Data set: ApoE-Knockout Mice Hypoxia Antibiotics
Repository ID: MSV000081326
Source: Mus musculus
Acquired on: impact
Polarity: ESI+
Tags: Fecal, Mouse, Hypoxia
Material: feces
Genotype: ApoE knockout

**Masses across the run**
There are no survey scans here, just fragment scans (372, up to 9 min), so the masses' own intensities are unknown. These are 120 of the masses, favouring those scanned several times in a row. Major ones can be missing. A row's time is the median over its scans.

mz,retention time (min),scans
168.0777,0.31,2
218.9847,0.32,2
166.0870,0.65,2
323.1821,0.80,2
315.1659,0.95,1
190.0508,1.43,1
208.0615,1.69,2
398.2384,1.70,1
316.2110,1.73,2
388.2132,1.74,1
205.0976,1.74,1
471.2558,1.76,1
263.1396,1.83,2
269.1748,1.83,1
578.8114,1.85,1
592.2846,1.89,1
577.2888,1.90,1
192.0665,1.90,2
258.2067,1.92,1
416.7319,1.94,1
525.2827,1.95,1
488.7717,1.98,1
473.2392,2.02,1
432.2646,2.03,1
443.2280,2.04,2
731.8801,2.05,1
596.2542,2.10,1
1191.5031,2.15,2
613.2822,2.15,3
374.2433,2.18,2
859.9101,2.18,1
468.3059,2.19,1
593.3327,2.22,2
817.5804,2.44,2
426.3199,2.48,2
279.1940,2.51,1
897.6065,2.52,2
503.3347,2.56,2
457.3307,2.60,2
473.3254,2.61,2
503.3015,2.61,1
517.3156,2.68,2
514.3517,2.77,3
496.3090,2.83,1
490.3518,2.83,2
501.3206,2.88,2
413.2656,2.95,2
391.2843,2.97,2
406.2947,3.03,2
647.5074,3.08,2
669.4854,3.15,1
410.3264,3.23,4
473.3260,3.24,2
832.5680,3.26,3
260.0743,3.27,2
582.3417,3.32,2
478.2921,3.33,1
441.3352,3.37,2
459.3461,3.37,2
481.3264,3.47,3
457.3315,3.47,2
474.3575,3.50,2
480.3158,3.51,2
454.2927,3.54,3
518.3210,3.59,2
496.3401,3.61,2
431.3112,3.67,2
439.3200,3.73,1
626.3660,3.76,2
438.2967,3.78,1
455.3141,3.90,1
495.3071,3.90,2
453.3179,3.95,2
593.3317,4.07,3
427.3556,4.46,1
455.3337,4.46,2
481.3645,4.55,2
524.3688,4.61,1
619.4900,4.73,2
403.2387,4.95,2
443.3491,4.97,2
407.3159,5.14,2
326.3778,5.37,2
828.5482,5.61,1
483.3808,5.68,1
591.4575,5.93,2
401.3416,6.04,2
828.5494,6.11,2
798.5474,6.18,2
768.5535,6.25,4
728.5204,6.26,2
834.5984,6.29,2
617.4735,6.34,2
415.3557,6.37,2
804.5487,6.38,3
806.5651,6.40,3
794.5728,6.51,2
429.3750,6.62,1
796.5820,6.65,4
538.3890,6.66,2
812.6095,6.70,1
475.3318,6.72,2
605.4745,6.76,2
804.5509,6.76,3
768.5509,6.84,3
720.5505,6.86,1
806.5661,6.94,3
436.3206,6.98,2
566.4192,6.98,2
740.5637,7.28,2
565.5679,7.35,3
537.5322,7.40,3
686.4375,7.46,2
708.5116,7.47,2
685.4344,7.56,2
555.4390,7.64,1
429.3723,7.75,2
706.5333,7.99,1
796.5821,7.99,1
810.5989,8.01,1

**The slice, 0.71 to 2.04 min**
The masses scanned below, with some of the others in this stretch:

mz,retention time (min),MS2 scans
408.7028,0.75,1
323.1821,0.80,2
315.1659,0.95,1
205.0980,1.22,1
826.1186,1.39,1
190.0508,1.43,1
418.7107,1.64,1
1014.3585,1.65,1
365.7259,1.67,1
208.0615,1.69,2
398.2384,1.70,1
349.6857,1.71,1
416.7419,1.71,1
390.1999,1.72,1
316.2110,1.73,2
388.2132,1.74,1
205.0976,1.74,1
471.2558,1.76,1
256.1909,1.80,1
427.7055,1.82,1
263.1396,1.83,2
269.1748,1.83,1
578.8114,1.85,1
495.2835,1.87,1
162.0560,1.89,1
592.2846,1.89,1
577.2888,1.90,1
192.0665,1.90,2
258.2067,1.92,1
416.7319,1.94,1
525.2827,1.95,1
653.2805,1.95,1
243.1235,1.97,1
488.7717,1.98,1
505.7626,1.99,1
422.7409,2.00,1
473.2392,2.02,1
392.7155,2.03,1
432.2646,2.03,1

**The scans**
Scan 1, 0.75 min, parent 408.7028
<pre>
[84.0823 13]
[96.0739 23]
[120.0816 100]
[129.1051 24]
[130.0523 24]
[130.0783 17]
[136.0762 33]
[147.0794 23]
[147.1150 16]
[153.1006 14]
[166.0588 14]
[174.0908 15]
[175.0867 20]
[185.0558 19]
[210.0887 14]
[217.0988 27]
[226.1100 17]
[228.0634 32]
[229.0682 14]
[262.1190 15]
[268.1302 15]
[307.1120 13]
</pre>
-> Fragments with one fitting formula: 120.0816 C8H10N+, 84.0823 C5H10N+. Often a marker: 120.0816 (phenylalanine immonium); isomers are possible. Formula: undetermined. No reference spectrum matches.

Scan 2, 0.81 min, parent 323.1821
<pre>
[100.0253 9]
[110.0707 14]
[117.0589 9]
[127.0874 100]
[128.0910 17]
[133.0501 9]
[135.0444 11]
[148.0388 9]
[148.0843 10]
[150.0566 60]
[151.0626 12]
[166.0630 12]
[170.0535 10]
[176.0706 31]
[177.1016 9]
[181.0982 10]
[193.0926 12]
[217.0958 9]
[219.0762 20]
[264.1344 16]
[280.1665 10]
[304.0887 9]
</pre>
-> Formula: undetermined. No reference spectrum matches.

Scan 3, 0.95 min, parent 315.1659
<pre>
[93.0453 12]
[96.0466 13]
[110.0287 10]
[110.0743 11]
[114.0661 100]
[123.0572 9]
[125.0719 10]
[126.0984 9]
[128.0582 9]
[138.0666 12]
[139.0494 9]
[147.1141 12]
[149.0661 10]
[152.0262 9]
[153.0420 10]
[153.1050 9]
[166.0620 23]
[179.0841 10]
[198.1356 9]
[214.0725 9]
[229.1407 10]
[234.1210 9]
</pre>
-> Formula candidates: C13H23N4O5+ 0.19. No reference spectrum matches.

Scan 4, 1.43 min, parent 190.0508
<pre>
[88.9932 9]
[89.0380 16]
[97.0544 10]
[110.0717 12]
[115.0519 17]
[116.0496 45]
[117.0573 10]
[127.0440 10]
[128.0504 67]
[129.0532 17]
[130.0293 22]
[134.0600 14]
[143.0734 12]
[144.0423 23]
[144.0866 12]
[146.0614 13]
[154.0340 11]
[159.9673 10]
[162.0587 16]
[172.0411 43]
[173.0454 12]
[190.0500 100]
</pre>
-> Ion C10H8NO3+, likely [M+H]+ of C10H7NO3; structure open.

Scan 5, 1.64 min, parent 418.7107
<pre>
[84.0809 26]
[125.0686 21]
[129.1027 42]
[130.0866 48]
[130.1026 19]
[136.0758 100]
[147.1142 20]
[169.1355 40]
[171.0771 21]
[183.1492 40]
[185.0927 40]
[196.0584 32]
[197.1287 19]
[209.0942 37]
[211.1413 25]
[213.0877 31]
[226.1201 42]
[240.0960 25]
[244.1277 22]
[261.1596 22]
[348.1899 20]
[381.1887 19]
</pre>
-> Fragments with one fitting formula: 84.0809 C5H10N+. Often a marker: 84.0809 (lysine or pipecolate immonium); isomers are possible. Formula: undetermined. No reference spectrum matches.

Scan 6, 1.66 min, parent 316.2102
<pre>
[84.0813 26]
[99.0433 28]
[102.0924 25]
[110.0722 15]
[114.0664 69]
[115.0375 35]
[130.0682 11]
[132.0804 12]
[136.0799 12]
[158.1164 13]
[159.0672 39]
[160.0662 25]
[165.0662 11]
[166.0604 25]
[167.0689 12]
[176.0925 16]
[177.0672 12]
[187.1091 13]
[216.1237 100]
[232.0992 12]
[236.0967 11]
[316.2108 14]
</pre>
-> Tentative composition C16H30NO5+. Confidence 0.60.
Fragment ions:
  m/z 84.0813 C5H10N+
  m/z 99.0433 C5H7O2+
  m/z 102.0924 C5H12NO+
  m/z 132.0804 C9H10N+
  m/z 158.1164 C8H16NO2+
  m/z 176.0925 C7H14NO4+
  m/z 216.1237 C10H18NO4+
  m/z 316.2108 precursor
Possible structures for C16H29NO5 [M+H]+ (probability):
  COC(=O)CCC(=O)OCCN1C(C)(C)CC(O)CC1(C)C (0.42)
  not listed (0.58)

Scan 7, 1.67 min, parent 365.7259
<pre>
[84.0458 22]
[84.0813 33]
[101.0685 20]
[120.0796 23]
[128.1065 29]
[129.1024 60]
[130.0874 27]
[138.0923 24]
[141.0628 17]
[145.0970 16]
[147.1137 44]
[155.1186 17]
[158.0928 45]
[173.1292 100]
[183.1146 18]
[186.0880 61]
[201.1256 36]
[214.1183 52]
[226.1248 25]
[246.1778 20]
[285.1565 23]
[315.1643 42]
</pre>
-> Fragments with one fitting formula: 130.0874 C6H12NO2+, 84.0813 C5H10N+, 84.0458 C4H6NO+. Often a marker: 84.0813 (lysine or pipecolate immonium), 84.0458 (glutamate or glutamine fragment); isomers are possible. Formula: undetermined. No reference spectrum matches.

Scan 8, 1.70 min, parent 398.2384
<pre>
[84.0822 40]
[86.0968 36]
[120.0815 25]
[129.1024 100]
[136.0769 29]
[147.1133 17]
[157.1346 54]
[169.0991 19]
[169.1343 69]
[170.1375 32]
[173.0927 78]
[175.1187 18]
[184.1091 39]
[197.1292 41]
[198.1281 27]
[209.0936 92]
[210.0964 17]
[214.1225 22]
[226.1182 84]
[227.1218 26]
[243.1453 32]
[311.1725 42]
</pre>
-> Fragments with one fitting formula: 136.0769 C8H10NO+, 120.0815 C8H10N+, 86.0968 C5H12N+, 84.0822 C5H10N+. Often a marker: 136.0769 (tyrosine immonium), 120.0815 (phenylalanine immonium), 86.0968 (leucine or isoleucine immonium); isomers are possible. Formula: undetermined. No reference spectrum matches.

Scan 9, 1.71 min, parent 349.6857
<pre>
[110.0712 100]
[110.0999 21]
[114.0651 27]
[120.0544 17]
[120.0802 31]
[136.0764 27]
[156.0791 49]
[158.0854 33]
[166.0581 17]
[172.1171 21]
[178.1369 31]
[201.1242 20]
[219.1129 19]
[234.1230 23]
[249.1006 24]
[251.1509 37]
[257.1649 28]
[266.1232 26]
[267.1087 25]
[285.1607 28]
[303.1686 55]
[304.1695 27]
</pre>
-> Fragments with one fitting formula: 114.0651 C4H8N3O+. Formula: undetermined. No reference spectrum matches.

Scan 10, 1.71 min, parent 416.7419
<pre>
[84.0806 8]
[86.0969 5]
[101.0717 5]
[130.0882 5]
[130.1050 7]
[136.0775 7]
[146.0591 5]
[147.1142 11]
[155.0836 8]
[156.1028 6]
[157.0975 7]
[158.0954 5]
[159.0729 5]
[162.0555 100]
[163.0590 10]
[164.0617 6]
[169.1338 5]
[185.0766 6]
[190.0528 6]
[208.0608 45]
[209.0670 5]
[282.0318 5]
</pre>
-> Fragments with one fitting formula: 101.0717 C4H9N2O+, 86.0969 C5H12N+, 84.0806 C5H10N+. Formula: undetermined. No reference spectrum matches.

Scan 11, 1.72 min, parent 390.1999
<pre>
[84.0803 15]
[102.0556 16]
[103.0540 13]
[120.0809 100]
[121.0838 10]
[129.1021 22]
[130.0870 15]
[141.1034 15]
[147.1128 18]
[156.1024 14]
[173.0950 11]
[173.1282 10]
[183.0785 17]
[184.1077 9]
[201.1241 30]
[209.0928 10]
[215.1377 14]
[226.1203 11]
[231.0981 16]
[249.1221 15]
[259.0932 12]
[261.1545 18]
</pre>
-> Fragments with one fitting formula: 141.1034 C7H13N2O+, 120.0809 C8H10N+, 102.0556 C4H8NO2+, 84.0803 C5H10N+. Often a marker: 120.0809 (phenylalanine immonium), 84.0803 (lysine or pipecolate immonium); isomers are possible. Formula: undetermined. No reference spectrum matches.

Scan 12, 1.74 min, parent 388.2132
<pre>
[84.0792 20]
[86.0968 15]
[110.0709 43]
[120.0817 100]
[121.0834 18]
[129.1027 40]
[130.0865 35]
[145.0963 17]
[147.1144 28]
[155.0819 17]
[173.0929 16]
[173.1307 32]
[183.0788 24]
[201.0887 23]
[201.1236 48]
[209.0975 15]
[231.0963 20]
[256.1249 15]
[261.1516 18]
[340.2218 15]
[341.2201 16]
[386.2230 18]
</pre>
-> Fragments with one fitting formula: 145.0963 C6H13N2O2+, 120.0817 C8H10N+, 86.0968 C5H12N+. Often a marker: 120.0817 (phenylalanine immonium), 86.0968 (leucine or isoleucine immonium); isomers are possible. Formula: undetermined. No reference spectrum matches.

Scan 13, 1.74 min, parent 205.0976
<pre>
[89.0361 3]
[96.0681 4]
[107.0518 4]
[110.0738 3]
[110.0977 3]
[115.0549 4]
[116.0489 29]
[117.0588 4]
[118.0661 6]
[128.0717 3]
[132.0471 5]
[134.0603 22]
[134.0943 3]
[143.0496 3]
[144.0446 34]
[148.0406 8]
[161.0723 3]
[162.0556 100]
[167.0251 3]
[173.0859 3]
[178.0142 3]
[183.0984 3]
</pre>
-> Ion C11H13N2O2+, likely [M+H]+ of C11H12N2O2; structure open. Confidence 0.83.
Fragment ions:
  m/z 115.0549 C9H7+ (C2H6N2O2 lost)
  m/z 116.0489 C8H6N+ (C3H7NO2 lost)
  m/z 118.0661 C8H8N+ (C3H5NO2 lost)
  m/z 134.0603 C8H8NO+ (C3H5NO lost)
  m/z 144.0446 C9H6NO+ (C2H7NO lost)
  m/z 148.0406 C8H6NO2+ (C3H7N lost)
  m/z 162.0556 C9H8NO2+ (C2H5N lost)

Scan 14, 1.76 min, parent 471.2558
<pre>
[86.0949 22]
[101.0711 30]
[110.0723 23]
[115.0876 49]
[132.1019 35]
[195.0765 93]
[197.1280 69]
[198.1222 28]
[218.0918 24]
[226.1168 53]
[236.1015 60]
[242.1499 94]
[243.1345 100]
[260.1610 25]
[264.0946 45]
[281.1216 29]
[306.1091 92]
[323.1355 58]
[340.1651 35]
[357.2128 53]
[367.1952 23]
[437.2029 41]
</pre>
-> Ion C20H35N6O7+, likely [M+H]+ of C20H34N6O7; structure open. Confidence 0.82.
Fragment ions:
  m/z 101.0711 C4H9N2O+
  m/z 110.0723 C5H8N3+
  m/z 115.0876 C5H11N2O+
  m/z 132.1019 C6H14NO2+
  m/z 195.0765 C9H11N2O3+
  m/z 197.1280 C10H17N2O2+
  m/z 218.0918 C11H12N3O2+
  m/z 242.1499 C11H20N3O3+
  m/z 260.1610 C11H22N3O4+
  m/z 264.0946 C7H14N5O6+
  m/z 281.1216 C7H17N6O6+
  m/z 323.1355 C14H19N4O5+
Possible structures for C20H34N6O7 [M+H]+ (probability):
  CC(C)CC(NC(=O)C(CCC(N)=O)NC(=O)C1CCCN1C(=O)C(N)CC(N)=O)C(=O)O (in silico) (0.12)
  CCC(C)C(NC(=O)C(CCC(N)=O)NC(=O)C1CCCN1C(=O)C(N)CC(N)=O)C(=O)O (in silico) (0.07)
  not listed (0.81)

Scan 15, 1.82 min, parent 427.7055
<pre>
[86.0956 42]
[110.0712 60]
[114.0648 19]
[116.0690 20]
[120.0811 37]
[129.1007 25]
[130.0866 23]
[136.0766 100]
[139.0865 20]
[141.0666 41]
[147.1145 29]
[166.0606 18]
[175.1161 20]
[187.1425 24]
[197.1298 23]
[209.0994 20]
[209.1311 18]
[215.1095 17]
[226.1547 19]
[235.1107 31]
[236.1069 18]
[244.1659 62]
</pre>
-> Fragments with one fitting formula: 120.0811 C8H10N+, 86.0956 C5H12N+. Often a marker: 120.0811 (phenylalanine immonium), 86.0956 (leucine or isoleucine immonium); isomers are possible. Formula: undetermined. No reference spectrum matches.

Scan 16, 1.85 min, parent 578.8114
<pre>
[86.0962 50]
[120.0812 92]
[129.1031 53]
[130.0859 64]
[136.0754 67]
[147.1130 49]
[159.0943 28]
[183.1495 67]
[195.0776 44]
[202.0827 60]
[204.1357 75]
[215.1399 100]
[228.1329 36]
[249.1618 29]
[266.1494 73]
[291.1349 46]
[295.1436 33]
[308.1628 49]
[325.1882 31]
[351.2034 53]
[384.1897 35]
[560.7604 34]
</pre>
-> Fragments with one fitting formula: 120.0812 C8H10N+, 86.0962 C5H12N+. Often a marker: 120.0812 (phenylalanine immonium), 86.0962 (leucine or isoleucine immonium); isomers are possible. Formula: undetermined. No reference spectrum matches.

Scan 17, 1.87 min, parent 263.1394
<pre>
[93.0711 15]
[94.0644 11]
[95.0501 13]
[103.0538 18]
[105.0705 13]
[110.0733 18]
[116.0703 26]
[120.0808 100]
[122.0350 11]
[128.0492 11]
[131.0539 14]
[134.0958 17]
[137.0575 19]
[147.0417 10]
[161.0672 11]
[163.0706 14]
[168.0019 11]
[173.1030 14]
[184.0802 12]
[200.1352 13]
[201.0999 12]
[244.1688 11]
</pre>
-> Ion C14H19N2O3+, likely [M+H]+ of C14H18N2O3; structure open. Confidence 0.79. Class: Carboxylic acids and derivatives.
Fragment ions:
  m/z 93.0711 C7H9+
  m/z 94.0644 C6H8N+
  m/z 95.0501 C6H7O+
  m/z 103.0538 C8H7+
  m/z 105.0705 C8H9+
  m/z 116.0703 C5H10NO2+
  m/z 120.0808 C8H10N+
  m/z 128.0492 C9H6N+
  m/z 134.0958 C9H12N+

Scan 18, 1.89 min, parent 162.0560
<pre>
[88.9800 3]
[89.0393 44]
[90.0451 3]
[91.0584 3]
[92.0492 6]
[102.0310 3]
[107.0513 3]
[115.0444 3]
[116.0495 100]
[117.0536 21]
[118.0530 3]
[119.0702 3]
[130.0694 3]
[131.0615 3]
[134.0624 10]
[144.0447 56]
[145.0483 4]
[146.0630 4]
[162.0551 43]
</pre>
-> Ion C9H8NO2+, likely [M+H]+ of C9H7NO2; structure open. Confidence 0.91. Class: Quinolines and derivatives. This scan alone may not settle the call.
Fragment ions:
  m/z 89.0393 C7H5+ (C2H3NO2 lost)
  m/z 92.0492 C6H6N+ (C3H2O2 lost)
  m/z 116.0495 C8H6N+ (CH2O2 lost)
  m/z 144.0447 C9H6NO+ (H2O lost)
  m/z 162.0551 precursor

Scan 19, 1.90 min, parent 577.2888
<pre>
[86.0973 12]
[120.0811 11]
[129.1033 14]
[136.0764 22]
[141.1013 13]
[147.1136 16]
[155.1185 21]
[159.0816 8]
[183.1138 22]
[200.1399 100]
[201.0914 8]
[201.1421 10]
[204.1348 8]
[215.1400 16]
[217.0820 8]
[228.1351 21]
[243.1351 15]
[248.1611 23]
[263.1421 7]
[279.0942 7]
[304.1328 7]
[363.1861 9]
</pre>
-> Fragments with one fitting formula: 120.0811 C8H10N+, 86.0973 C5H12N+. Formula: undetermined. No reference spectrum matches.

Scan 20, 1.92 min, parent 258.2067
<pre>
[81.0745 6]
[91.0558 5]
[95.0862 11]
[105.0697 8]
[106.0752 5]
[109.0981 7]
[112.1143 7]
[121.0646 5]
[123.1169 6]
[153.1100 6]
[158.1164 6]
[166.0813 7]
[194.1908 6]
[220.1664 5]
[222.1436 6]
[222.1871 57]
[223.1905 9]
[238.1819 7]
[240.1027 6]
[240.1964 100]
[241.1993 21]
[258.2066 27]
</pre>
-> Ion C14H28NO3+, likely [M+H]+ of C14H27NO3; structure open. Confidence 0.79.
Fragment ions:
  m/z 91.0558 C7H7+
  m/z 95.0862 C7H11+
  m/z 105.0697 C8H9+
  m/z 121.0646 C8H9O+
  m/z 123.1169 C9H15+
  m/z 194.1908 C13H24N+ (CH2O2 + H2O lost)
  m/z 222.1871 C14H24NO+ (2 H2O lost)
  m/z 240.1964 C14H26NO2+ (H2O lost)
  m/z 258.2066 precursor

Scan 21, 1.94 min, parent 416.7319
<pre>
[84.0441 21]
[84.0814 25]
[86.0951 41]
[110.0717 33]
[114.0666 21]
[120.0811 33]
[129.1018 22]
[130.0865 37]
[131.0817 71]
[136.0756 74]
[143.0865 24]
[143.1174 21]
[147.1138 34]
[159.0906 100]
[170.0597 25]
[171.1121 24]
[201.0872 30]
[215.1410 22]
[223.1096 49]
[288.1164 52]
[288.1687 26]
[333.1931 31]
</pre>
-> Fragments with one fitting formula: 143.0865 C11H11+, 120.0811 C8H10N+, 84.0814 C5H10N+. Often a marker: 120.0811 (phenylalanine immonium), 84.0814 (lysine or pipecolate immonium); isomers are possible. Formula: undetermined. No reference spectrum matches.

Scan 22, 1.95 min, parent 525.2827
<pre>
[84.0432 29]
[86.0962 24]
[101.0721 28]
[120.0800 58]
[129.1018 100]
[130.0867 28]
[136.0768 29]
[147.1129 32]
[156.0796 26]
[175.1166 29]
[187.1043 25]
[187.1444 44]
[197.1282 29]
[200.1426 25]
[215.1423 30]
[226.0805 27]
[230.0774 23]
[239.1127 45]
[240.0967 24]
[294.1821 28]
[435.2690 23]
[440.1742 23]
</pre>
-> Tentative composition C23H45N2O9S+. This ion alone may not settle the call. Confidence 0.51.
Fragment ions:
  m/z 84.0432 C4H6NO+
  m/z 86.0962 C5H12N+
  m/z 101.0721 C4H9N2O+
  m/z 120.0800 C8H10N+
  m/z 129.1018 C6H13N2O+
  m/z 130.0867 C6H12NO2+
  m/z 136.0768 C8H10NO+
  m/z 147.1129 C6H15N2O2+
  m/z 175.1166 C9H19OS+
  m/z 187.1444 C9H19N2O2+
  m/z 197.1282 C10H17N2O2+
  m/z 200.1426 C14H18N+
  m/z 215.1423 C15H19O+
  m/z 239.1127 C9H19O7+
  m/z 435.2690 C20H39N2O8+ (C3H6OS lost)

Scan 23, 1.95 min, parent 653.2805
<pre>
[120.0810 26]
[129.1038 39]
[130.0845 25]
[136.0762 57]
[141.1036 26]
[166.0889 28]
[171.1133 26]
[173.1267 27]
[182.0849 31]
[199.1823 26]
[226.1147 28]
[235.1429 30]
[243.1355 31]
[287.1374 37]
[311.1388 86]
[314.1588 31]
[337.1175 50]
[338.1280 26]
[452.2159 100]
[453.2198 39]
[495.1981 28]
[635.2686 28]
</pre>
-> Mass differences fit H2O to 635.2686. Fragments with one fitting formula: 141.1036 C7H13N2O+, 129.1038 C6H13N2O+, 120.0810 C8H10N+. Often a marker: 120.0810 (phenylalanine immonium); isomers are possible. Formula candidates: C32H36F3N8O4+ 0.50; C35H35F2N8O3+ 0.50. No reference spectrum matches.

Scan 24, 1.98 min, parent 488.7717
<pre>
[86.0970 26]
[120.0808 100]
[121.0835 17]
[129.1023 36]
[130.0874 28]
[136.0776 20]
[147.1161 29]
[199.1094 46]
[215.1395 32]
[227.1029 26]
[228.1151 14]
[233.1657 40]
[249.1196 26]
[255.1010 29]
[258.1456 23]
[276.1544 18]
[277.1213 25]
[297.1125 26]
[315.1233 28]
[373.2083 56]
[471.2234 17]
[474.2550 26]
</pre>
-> Fragments with one fitting formula: 130.0874 C6H12NO2+, 120.0808 C8H10N+, 86.0970 C5H12N+. Often a marker: 120.0808 (phenylalanine immonium), 86.0970 (leucine or isoleucine immonium); isomers are possible. Formula: undetermined. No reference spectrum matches.

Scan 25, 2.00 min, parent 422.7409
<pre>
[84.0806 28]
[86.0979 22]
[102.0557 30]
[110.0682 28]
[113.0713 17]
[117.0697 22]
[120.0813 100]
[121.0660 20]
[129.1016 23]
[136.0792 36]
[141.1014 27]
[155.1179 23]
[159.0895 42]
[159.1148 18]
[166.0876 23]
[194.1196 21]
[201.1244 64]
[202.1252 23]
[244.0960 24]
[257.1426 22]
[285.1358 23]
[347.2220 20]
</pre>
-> Fragments with one fitting formula: 121.0660 C8H9O+, 120.0813 C8H10N+, 113.0713 C5H9N2O+, 102.0557 C4H8NO2+, 86.0979 C5H12N+, 84.0806 C5H10N+. Often a marker: 120.0813 (phenylalanine immonium), 86.0979 (leucine or isoleucine immonium), 84.0806 (lysine or pipecolate immonium); isomers are possible. Formula: undetermined. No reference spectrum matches.

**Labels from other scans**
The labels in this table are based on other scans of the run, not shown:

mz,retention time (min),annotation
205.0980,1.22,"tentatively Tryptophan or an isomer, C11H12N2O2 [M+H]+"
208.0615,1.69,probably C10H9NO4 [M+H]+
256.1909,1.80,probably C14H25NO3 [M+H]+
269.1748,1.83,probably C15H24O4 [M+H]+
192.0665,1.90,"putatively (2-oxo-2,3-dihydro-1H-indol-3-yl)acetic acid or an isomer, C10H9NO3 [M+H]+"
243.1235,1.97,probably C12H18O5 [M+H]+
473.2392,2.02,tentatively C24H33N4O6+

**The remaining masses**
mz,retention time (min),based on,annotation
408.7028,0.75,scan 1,not assigned
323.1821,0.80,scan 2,not assigned
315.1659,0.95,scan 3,not assigned
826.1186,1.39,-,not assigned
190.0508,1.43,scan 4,probably C10H7NO3 [M+H]+
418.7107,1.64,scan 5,not assigned
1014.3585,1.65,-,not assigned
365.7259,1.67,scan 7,not assigned
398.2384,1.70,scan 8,not assigned
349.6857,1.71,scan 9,not assigned
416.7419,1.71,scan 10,not assigned
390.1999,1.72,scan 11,not assigned
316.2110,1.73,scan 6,tentatively C16H30NO5+
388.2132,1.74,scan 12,not assigned
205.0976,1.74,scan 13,probably C11H12N2O2 [M+H]+
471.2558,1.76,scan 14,probably C20H34N6O7 [M+H]+
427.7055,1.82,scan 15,not assigned
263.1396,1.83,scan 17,probably C14H18N2O3 [M+H]+
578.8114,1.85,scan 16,not assigned
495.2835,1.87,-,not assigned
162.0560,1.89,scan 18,probably C9H7NO2 [M+H]+
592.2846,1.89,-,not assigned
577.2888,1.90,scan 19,not assigned
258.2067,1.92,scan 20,probably C14H27NO3 [M+H]+
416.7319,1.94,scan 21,not assigned
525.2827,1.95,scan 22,tentatively C23H45N2O9S+
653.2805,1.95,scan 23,not assigned
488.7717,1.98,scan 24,not assigned
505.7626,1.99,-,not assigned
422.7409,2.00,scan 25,not assigned
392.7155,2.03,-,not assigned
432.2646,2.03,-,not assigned